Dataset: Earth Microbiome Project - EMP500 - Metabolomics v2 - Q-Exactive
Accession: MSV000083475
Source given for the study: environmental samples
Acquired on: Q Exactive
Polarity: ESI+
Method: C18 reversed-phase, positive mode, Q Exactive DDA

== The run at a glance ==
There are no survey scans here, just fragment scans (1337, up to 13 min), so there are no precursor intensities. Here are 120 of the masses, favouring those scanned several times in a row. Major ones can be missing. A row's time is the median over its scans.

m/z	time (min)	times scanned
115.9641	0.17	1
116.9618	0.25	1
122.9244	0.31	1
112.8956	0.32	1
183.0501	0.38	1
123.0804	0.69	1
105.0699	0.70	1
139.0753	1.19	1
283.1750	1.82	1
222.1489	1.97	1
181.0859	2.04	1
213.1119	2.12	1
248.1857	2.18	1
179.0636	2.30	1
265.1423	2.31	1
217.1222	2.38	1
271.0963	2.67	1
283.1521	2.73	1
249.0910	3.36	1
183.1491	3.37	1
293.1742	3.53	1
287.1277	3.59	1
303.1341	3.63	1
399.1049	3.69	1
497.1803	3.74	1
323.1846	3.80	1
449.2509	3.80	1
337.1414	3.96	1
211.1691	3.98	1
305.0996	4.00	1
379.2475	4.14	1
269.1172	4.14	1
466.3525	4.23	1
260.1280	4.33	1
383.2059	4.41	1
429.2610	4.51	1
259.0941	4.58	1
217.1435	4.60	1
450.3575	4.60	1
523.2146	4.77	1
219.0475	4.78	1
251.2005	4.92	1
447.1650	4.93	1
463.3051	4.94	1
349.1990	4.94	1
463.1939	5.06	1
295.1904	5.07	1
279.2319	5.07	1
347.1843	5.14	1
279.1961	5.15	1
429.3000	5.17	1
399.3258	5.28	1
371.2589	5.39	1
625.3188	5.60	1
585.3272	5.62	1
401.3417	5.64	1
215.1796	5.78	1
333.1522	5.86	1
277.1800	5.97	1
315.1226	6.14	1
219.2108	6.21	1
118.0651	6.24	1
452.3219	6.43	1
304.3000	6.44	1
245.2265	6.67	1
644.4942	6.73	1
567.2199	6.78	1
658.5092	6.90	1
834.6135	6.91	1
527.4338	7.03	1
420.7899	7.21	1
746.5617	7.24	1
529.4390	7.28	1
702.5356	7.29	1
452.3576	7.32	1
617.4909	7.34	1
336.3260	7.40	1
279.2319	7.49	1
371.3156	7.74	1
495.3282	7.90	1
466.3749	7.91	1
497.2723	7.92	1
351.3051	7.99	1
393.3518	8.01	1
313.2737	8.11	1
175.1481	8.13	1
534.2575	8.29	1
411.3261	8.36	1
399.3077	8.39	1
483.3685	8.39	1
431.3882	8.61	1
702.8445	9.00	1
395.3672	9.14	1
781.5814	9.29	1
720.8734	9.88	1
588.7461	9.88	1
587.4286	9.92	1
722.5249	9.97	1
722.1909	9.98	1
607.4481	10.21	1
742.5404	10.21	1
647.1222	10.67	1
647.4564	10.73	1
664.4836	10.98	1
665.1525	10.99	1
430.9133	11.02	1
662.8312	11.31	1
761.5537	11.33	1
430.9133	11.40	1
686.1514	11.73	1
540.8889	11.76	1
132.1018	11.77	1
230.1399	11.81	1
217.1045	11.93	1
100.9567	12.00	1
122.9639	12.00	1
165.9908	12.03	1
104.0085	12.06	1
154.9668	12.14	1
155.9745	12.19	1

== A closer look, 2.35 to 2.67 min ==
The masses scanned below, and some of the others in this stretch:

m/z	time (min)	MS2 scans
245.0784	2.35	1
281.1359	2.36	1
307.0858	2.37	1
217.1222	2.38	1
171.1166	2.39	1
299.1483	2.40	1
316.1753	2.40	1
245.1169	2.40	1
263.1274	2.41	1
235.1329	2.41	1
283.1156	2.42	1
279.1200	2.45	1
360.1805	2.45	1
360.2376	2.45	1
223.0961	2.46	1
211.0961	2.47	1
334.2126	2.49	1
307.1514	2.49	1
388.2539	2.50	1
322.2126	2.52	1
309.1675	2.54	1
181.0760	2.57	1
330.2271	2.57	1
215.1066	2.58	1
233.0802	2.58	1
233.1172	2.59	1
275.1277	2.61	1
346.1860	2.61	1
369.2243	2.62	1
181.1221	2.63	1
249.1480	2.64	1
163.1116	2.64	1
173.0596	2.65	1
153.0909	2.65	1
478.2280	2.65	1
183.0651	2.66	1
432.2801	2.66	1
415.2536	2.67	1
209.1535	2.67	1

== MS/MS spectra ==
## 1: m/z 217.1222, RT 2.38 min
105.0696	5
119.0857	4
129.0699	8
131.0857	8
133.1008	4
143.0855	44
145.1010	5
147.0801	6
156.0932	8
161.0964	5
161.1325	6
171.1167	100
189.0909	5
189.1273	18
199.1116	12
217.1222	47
Composition C14H17O2+; not identified further.
Peak assignments:
  217.1222 C14H17O2+ (precursor)
  199.1116 C14H15O+ (loss of H2O)
  189.1273 C13H17O+ (loss of CO)
  189.0909 C12H13O2+ (loss of C2H4)
  171.1167 C13H15+ (loss of CH2O2)
  161.1325 C12H17+ (loss of C2O2)
  161.0964 C11H13O+ (loss of C3H4O)
  147.0801 C10H11O+ (loss of C4H6O)
  145.1010 C11H13+ (loss of C3H4O2)
  143.0855 C11H11+ (loss of C3H6O2)
  133.1008 C10H13+ (loss of C4H4O2)
  131.0857 C10H11+ (loss of C4H6O2)
  129.0699 C10H9+ (loss of C4H8O2)
  119.0857 C9H11+ (loss of C5H6O2)
  105.0696 C8H9+ (loss of C6H8O2)

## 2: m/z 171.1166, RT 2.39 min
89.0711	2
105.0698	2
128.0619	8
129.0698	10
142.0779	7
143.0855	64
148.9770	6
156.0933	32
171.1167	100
Composition C13H15+; not identified further.
Peak assignments:
  171.1167 C13H15+ (precursor)
  156.0933 C12H12+•
  143.0855 C11H11+ (loss of C2H4)
  142.0779 C11H10+•
  129.0698 C10H9+ (loss of C3H6)
  128.0619 C10H8+•

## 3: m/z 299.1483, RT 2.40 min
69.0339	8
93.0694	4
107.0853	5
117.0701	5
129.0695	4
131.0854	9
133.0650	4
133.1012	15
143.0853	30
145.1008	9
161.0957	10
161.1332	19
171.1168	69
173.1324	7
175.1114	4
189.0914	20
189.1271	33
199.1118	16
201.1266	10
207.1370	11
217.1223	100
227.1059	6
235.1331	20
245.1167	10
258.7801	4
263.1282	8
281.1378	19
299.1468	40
Composition C15H23O6+; not identified further.
Peak assignments:
  299.1468 C15H23O6+ (precursor)
  281.1378 C15H21O5+ (loss of H2O)
  263.1282 C15H19O4+ (loss of 2 H2O)
  245.1167 C15H17O3+ (loss of 3 H2O)
  235.1331 C14H19O3+ (loss of CH2O2 + H2O)
  227.1059 C15H15O2+
  217.1223 C14H17O2+
  207.1370 C13H19O2+ (loss of C2H4O4)
  201.1266 C14H17O+
  199.1118 C14H15O+
  189.1271 C13H17O+ (loss of C2H6O5)
  189.0914 C12H13O2+
  175.1114 C12H15O+ (loss of C3H8O5)
  173.1324 C13H17+ (loss of C2H6O6)
  171.1168 C13H15+
  161.1332 C12H17+ (loss of C3H6O6)
  161.0957 C11H13O+ (loss of C4H10O5)
  145.1008 C11H13+ (loss of C4H10O6)
  143.0853 C11H11+
  133.1012 C10H13+ (loss of C5H10O6)
  133.0650 C9H9O+ (loss of C6H14O5)
  131.0854 C10H11+ (loss of C5H12O6)
  129.0695 C10H9+
  117.0701 C9H9+ (loss of C6H14O6)
  107.0853 C8H11+ (loss of C7H12O6)
  93.0694 C7H9+
  69.0339 C4H5O+

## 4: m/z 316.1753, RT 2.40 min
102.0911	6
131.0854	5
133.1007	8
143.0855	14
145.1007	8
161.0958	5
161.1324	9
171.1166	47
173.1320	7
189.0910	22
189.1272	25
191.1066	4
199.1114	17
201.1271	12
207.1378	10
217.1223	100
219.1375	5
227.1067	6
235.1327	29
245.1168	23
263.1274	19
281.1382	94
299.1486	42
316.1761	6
Composition C15H26NO6+; not identified further.
Peak assignments:
  316.1761 C15H26NO6+ (precursor)
  299.1486 C15H23O6+ (loss of NH3)
  281.1382 C15H21O5+ (loss of H2O + NH3)
  263.1274 C15H19O4+ (loss of 2 H2O + NH3)
  245.1168 C15H17O3+
  235.1327 C14H19O3+
  227.1067 C15H15O2+
  219.1375 C14H19O2+
  217.1223 C14H17O2+
  207.1378 C13H19O2+ (loss of C2H7NO4)
  201.1271 C14H17O+
  199.1114 C14H15O+
  189.1272 C13H17O+
  189.0910 C12H13O2+
  173.1320 C13H17+
  171.1166 C13H15+
  161.1324 C12H17+ (loss of C3H9NO6)
  161.0958 C11H13O+
  145.1007 C11H13+
  143.0855 C11H11+
  133.1007 C10H13+ (loss of C5H13NO6)
  131.0854 C10H11+

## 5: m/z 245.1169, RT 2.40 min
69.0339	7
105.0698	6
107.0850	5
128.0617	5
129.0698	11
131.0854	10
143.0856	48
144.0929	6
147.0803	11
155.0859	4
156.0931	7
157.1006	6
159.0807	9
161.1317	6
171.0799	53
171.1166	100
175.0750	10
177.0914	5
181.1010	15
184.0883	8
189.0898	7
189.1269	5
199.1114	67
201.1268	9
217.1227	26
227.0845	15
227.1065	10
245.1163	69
Composition C15H17O3+; not identified further.
Peak assignments:
  245.1163 C15H17O3+ (precursor)
  227.1065 C15H15O2+ (loss of H2O)
  217.1227 C14H17O2+ (loss of CO)
  201.1268 C14H17O+ (loss of CO2)
  199.1114 C14H15O+ (loss of CH2O2)
  189.1269 C13H17O+ (loss of C2O2)
  181.1010 C14H13+ (loss of CH2O2 + H2O)
  177.0914 C11H13O2+ (loss of C4H4O)
  175.0750 C11H11O2+ (loss of C4H6O)
  171.1166 C13H15+ (loss of C2H2O3)
  171.0799 C12H11O+ (loss of C3H6O2)
  161.1317 C12H17+ (loss of C3O3)
  159.0807 C11H11O+ (loss of C4H6O2)
  157.1006 C12H13+ (loss of C3H4O3)
  155.0859 C12H11+ (loss of C3H6O3)
  147.0803 C10H11O+ (loss of C5H6O2)
  143.0856 C11H11+ (loss of C4H6O3)
  131.0854 C10H11+ (loss of C5H6O3)
  129.0698 C10H9+ (loss of C5H8O3)
  107.0850 C8H11+ (loss of C7H6O3)
  105.0698 C8H9+ (loss of C7H8O3)
  69.0339 C4H5O+ (loss of C11H12O2)

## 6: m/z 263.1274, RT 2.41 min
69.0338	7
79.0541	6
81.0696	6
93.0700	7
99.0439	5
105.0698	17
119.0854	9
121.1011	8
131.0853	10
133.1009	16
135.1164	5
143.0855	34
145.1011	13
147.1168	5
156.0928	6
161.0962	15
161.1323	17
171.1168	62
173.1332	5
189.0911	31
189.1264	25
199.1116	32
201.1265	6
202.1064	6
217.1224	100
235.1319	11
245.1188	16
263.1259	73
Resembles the [M+H]+ spectrum of 8,9-epoxy-14-oxo-germacra-1,10E,4,5Z,7,11-trienolide (C=C1C(=O)OC2C=C(C)CCC=C(C=O)C3OC3C12, m/z 261.1121); the precursor differs by +H2. (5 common, 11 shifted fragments) Formula C15H18O4, [M+H]+. The scaffold is a hypothesis.
Peak assignments:
  263.1259 C15H19O4+ (precursor)
  235.1319 C14H19O3+ (loss of CO)
  217.1224 C14H17O2+ (loss of CH2O2)
  201.1265 C14H17O+ (loss of CH2O3)
  199.1116 C14H15O+ (loss of CH2O2 + H2O)
  189.1264 C13H17O+ (loss of C2H2O3)
  189.0911 C12H13O2+ (loss of C3H6O2)
  173.1332 C13H17+ (loss of C2H2O4)
  171.1168 C13H15+ (loss of C2H4O4)
  161.1323 C12H17+ (loss of C3H2O4)
  161.0962 C11H13O+ (loss of C4H6O3)
  145.1011 C11H13+ (loss of C4H6O4)
  143.0855 C11H11+ (loss of C4H8O4)
  133.1009 C10H13+ (loss of C5H6O4)
  131.0853 C10H11+ (loss of C5H8O4)
  105.0698 C8H9+ (loss of C7H10O4)
  93.0700 C7H9+ (loss of C8H10O4)
  81.0696 C6H9+ (loss of C9H10O4)

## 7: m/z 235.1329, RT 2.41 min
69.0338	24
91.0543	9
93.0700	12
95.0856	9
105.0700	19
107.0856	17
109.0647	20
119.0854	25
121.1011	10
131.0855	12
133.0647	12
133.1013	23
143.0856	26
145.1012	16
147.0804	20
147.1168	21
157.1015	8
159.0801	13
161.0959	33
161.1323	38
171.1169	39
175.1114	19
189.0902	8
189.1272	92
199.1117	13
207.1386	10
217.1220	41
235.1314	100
Level 3: related to the [M+H-H2O]+ ion of artemisinin, CC1CCC2C(C)C(=O)OC3OC4(C)CCC1C32OO4, with -CH2O (-30.0106 Da). 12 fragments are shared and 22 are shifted. Ion formula C14H19O3+. The link is tentative.
Peak assignments:
  235.1314 C14H19O3+ (precursor)
  217.1220 C14H17O2+ (loss of H2O)
  207.1386 C13H19O2+ (loss of CO)
  199.1117 C14H15O+ (loss of 2 H2O)
  189.1272 C13H17O+ (loss of CH2O2)
  189.0902 C12H13O2+ (loss of C2H6O)
  175.1114 C12H15O+ (loss of C2H4O2)
  171.1169 C13H15+ (loss of CH2O2 + H2O)
  161.1323 C12H17+ (loss of C2H2O3)
  161.0959 C11H13O+ (loss of C3H6O2)
  159.0801 C11H11O+ (loss of C3H8O2)
  157.1015 C12H13+ (loss of C2H6O3)
  147.1168 C11H15+ (loss of C3H4O3)
  147.0804 C10H11O+ (loss of C4H8O2)
  145.1012 C11H13+ (loss of C3H6O3)
  143.0856 C11H11+ (loss of C3H8O3)
  133.1013 C10H13+ (loss of C4H6O3)
  131.0855 C10H11+ (loss of C4H8O3)
  121.1011 C9H13+ (loss of C5H6O3)
  119.0854 C9H11+ (loss of C5H8O3)
  109.0647 C7H9O+ (loss of C7H10O2)
  107.0856 C8H11+ (loss of C6H8O3)
  105.0700 C8H9+ (loss of C6H10O3)
  95.0856 C7H11+ (loss of C7H8O3)
  93.0700 C7H9+ (loss of C7H10O3)
  91.0543 C7H7+ (loss of C7H12O3)
  69.0338 C4H5O+ (loss of C10H14O2)

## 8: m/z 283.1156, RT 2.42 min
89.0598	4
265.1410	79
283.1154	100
Composition C12H20NaO6+; not identified further. A better scan would help confirm this.

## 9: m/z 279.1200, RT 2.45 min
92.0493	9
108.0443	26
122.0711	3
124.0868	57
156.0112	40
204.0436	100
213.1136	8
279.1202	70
Composition C13H20NaO5+; not identified further. This ion alone may not settle the call.

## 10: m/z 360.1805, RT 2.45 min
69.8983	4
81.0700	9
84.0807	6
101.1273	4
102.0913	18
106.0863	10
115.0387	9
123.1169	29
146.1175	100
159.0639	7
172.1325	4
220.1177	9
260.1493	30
Best ion formula, uncertain: C20H26NO5+.
Peak assignments:
  260.1493 C12H22NO5+ (loss of C8H4)
  220.1177 C9H18NO5+ (loss of C11H8)
  172.1325 C9H18NO2+ (loss of C11H8O3)
  146.1175 C7H16NO2+
  123.1169 C9H15+
  115.0387 C5H7O3+
  106.0863 C4H12NO2+
  102.0913 C5H12NO+
  84.0807 C5H10N+
  81.0700 C6H9+

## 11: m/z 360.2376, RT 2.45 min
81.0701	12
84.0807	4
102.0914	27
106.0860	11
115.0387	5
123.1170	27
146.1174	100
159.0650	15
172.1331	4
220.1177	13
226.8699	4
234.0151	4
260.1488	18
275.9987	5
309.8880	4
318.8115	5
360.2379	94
C18H34NO6+; most likely C18H33NO6 as [M+H]+. No structure assigned.
Chance of each structure for C18H33NO6 [M+H]+:
  COC(=O)CCC(=O)OC1CC(C)(C)N(OCC(C)(C)O)C(C)(C)C1 (0.04)
  CC(C)(O)CON1C(C)(C)CC(OC(=O)CCCC(=O)O)CC1(C)C (0.03)
  CC1(C)CC(O)CC(C)(C)N1CCOCCOC(=O)CCCC(=O)O (in silico) (0.03)
  something else (0.90)
Peak assignments:
  360.2379 C18H34NO6+ (precursor)
  260.1488 C12H22NO5+ (loss of C6H12O)
  220.1177 C9H18NO5+ (loss of C9H16O)
  172.1331 C9H18NO2+ (loss of C9H16O4)
  159.0650 C7H11O4+
  146.1174 C7H16NO2+
  123.1170 C9H15+
  115.0387 C5H7O3+
  106.0860 C4H12NO2+
  102.0914 C5H12NO+
  84.0807 C5H10N+
  81.0701 C6H9+

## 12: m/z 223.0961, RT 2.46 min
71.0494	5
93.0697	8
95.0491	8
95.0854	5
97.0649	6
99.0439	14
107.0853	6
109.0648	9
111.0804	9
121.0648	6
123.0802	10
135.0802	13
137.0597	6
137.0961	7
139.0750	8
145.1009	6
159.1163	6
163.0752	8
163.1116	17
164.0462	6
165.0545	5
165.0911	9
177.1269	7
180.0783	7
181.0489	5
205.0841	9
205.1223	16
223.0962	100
Best ion formula, uncertain: C12H15O4+.
Peak assignments:
  223.0962 C12H15O4+ (precursor)
  181.0489 C9H9O4+ (loss of C3H6)
  180.0783 C10H12O3+•
  165.0911 C10H13O2+ (loss of C2H2O2)
  165.0545 C9H9O3+ (loss of C3H6O)
  164.0462 C9H8O3+•
  163.0752 C10H11O2+ (loss of C2H4O2)
  145.1009 C11H13+ (loss of CH2O4)
  139.0750 C8H11O2+ (loss of C4H4O2)
  137.0961 C9H13O+ (loss of C3H2O3)
  137.0597 C8H9O2+ (loss of C4H6O2)
  135.0802 C9H11O+ (loss of C3H4O3)
  123.0802 C8H11O+ (loss of C4H4O3)
  121.0648 C8H9O+ (loss of C4H6O3)
  111.0804 C7H11O+ (loss of C5H4O3)
  109.0648 C7H9O+ (loss of C5H6O3)
  107.0853 C8H11+ (loss of C4H4O4)
  99.0439 C5H7O2+ (loss of C7H8O2)
  97.0649 C6H9O+ (loss of C6H6O3)
  95.0854 C7H11+ (loss of C5H4O4)
  95.0491 C6H7O+ (loss of C6H8O3)
  93.0697 C7H9+ (loss of C5H6O4)
  71.0494 C4H7O+ (loss of C8H8O3)

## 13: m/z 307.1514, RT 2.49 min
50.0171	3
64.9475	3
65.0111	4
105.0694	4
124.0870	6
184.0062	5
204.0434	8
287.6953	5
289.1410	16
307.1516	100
Best ion formula, uncertain: C15H24NaO5+.

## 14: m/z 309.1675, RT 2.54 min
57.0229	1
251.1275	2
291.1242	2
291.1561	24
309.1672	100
Best ion formula, uncertain: C15H26NaO5+.
Peak assignments:
  309.1672 C15H26NaO5+ (precursor)
  291.1561 C15H24NaO4+ (loss of H2O)

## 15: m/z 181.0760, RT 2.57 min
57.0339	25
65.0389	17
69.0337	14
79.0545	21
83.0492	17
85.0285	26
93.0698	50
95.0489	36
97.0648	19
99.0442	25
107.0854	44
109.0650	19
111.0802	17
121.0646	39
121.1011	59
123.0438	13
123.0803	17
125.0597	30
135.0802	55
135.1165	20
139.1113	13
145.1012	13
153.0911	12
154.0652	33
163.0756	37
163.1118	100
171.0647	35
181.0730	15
Best ion formula, uncertain: C12H9N2+. A better scan would help confirm this. Much of the strong signal is not assigned to this ion.

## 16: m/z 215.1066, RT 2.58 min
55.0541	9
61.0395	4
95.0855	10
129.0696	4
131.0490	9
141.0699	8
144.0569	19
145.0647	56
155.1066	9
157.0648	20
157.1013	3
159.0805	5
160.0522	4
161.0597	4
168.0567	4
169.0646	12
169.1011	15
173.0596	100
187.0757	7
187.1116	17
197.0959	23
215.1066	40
Composition C14H15O2+; not identified further.
Peak assignments:
  215.1066 C14H15O2+ (precursor)
  197.0959 C14H13O+ (loss of H2O)
  187.1116 C13H15O+ (loss of CO)
  187.0757 C12H11O2+ (loss of C2H4)
  173.0596 C11H9O2+ (loss of C3H6)
  169.1011 C13H13+ (loss of CH2O2)
  169.0646 C12H9O+ (loss of C2H6O)
  161.0597 C10H9O2+ (loss of C4H6)
  159.0805 C11H11O+ (loss of C3H4O)
  157.0648 C11H9O+ (loss of C3H6O)
  145.0647 C10H9O+ (loss of C4H6O)
  144.0569 C10H8O+•
  141.0699 C11H9+ (loss of C3H6O2)
  131.0490 C9H7O+ (loss of C5H8O)
  129.0696 C10H9+ (loss of C4H6O2)
  95.0855 C7H11+ (loss of C7H4O2)
  55.0541 C4H7+ (loss of C10H8O2)

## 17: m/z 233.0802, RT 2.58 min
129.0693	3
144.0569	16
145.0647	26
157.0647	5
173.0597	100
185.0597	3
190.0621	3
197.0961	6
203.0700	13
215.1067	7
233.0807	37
Composition C13H13O4+; not identified further.
Peak assignments:
  233.0807 C13H13O4+ (precursor)
  203.0700 C12H11O3+ (loss of CH2O)
  173.0597 C11H9O2+ (loss of C2H4O2)
  157.0647 C11H9O+ (loss of C2H4O3)
  145.0647 C10H9O+ (loss of C3H4O3)
  144.0569 C10H8O+•

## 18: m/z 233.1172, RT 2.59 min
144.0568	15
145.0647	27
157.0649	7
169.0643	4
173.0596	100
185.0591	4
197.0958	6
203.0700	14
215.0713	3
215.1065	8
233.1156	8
Composition C14H17O3+; not identified further.
Peak assignments:
  233.1156 C14H17O3+ (precursor)
  215.1065 C14H15O2+ (loss of H2O)
  203.0700 C12H11O3+ (loss of C2H6)
  197.0958 C14H13O+ (loss of 2 H2O)
  173.0596 C11H9O2+ (loss of C3H8O)
  157.0649 C11H9O+ (loss of C3H8O2)
  145.0647 C10H9O+ (loss of C4H8O2)
  144.0568 C10H8O+•

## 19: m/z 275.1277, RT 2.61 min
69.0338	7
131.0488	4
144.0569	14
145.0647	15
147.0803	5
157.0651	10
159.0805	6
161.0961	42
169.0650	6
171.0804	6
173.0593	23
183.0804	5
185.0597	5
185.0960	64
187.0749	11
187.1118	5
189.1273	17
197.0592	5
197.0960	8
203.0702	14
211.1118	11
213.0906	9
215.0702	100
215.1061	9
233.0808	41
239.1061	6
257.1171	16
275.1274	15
Composition C16H19O4+; not identified further.
Peak assignments:
  275.1274 C16H19O4+ (precursor)
  257.1171 C16H17O3+ (loss of H2O)
  239.1061 C16H15O2+ (loss of 2 H2O)
  233.0808 C13H13O4+ (loss of C3H6)
  215.1061 C14H15O2+ (loss of C2H4O2)
  215.0702 C13H11O3+ (loss of C3H8O)
  213.0906 C14H13O2+ (loss of C2H6O2)
  211.1118 C15H15O+ (loss of CH2O2 + H2O)
  203.0702 C12H11O3+ (loss of C4H8O)
  197.0960 C14H13O+ (loss of C2H6O3)
  197.0592 C13H9O2+
  189.1273 C13H17O+ (loss of C3H2O3)
  187.1118 C13H15O+ (loss of C3H4O3)
  187.0749 C12H11O2+ (loss of C4H8O2)
  185.0960 C13H13O+ (loss of C3H6O3)
  185.0597 C12H9O2+ (loss of C4H10O2)
  183.0804 C13H11O+ (loss of C3H8O3)
  173.0593 C11H9O2+ (loss of C5H10O2)
  171.0804 C12H11O+ (loss of C4H8O3)
  169.0650 C12H9O+ (loss of C4H10O3)
  161.0961 C11H13O+ (loss of C5H6O3)
  159.0805 C11H11O+ (loss of C5H8O3)
  157.0651 C11H9O+ (loss of C5H10O3)
  147.0803 C10H11O+ (loss of C6H8O3)
  145.0647 C10H9O+ (loss of C6H10O3)
  144.0569 C10H8O+•
  131.0488 C9H7O+ (loss of C7H12O3)
  69.0338 C4H5O+

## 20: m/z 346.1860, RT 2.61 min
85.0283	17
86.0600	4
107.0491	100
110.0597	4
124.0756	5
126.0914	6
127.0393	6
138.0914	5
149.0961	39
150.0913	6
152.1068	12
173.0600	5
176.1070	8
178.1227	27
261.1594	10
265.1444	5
Composition C16H28NO7+; not identified further.
Peak assignments:
  178.1227 C11H16NO+ (loss of C5H12O6)
  176.1070 C11H14NO+
  173.0600 C11H9O2+
  152.1068 C9H14NO+ (loss of C7H14O6)
  150.0913 C9H12NO+ (loss of C7H16O6)
  149.0961 C10H13O+ (loss of C6H15NO6)
  127.0393 C6H7O3+
  107.0491 C7H7O+
  85.0283 C4H5O2+

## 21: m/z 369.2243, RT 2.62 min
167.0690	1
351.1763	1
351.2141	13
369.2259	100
C18H34NaO6+; most likely C18H34O6 as [M+Na]+. No structure assigned.
Chance of each structure for C18H34O6 [M+Na]+:
  Phloionic acid, O=C(O)CCCCCCCC(O)C(O)CCCCCCCC(=O)O (0.14)
  13-(2,3-dihydroxycyclopentyl)-6,7-dihydroxytridecanoic acid, O=C(O)CCCCC(O)C(O)CCCCCCC1CCC(O)C1O (0.03)
  something else (0.83)
Peak assignments:
  369.2259 C18H34NaO6+ (precursor)
  351.2141 C18H32NaO5+ (loss of H2O)

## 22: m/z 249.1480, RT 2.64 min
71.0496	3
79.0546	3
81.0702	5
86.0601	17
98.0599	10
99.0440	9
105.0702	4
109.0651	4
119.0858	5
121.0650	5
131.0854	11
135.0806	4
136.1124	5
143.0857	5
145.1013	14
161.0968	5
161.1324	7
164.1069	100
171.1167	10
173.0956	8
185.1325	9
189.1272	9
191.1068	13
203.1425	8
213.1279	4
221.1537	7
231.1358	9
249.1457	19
Composition C15H21O3+; not identified further. Much of the strong signal is not assigned to this ion.

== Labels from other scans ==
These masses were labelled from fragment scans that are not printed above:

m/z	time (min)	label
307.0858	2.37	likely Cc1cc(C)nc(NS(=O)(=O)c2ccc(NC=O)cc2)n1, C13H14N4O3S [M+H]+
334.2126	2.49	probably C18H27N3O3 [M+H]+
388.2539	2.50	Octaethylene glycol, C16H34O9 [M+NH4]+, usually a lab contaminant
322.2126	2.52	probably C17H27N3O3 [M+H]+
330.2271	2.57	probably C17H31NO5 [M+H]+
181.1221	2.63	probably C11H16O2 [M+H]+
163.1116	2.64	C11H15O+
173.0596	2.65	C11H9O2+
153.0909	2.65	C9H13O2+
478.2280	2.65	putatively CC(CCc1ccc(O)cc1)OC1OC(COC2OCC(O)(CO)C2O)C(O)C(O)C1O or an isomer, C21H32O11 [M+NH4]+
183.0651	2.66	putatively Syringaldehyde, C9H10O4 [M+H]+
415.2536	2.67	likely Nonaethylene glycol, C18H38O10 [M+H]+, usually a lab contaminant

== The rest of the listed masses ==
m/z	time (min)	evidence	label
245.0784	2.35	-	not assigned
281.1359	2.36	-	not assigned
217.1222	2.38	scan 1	C14H17O2+
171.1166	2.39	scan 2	C13H15+
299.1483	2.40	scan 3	C15H23O6+
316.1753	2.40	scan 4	C15H26NO6+
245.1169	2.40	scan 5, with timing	probably [M+H-H2O]+ of the molecule that gives 263.1274 (C15H18O4)
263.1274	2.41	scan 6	probably C15H18O4 [M+H]+
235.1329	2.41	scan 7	C14H19O3+
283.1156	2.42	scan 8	probably C12H20NaO6+
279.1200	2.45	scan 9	probably C13H20NaO5+
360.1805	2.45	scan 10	tentatively C20H26NO5+
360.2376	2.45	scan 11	probably C18H33NO6 [M+H]+
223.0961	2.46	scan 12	tentatively C12H15O4+
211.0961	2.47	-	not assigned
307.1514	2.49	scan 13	tentatively C15H24NaO5+
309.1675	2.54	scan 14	tentatively C15H26NaO5+
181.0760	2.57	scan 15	tentatively C12H9N2+ (the spectrum may be mixed)
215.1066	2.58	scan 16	C14H15O2+
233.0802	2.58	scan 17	C13H13O4+
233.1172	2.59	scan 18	C14H17O3+
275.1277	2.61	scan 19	C16H19O4+
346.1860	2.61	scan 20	C16H28NO7+
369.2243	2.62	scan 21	probably C18H34O6 [M+Na]+
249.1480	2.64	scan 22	probably C15H21O3+ (the spectrum may be mixed)
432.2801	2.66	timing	probably [M+NH4]+ of the molecule that gives 415.2536 (likely Nonaethylene glycol), usually a lab contaminant
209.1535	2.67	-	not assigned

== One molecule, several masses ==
- At 2.41 min, 2 masses probably come from one molecule, C15H18O4: 263.1274 [M+H]+ and 245.1169 [M+H-H2O]+.
- At 2.67 min, 2 masses probably come from one molecule, likely Nonaethylene glycol (C18H38O10), usually a lab contaminant: 415.2536 [M+H]+ and 432.2801 [M+NH4]+.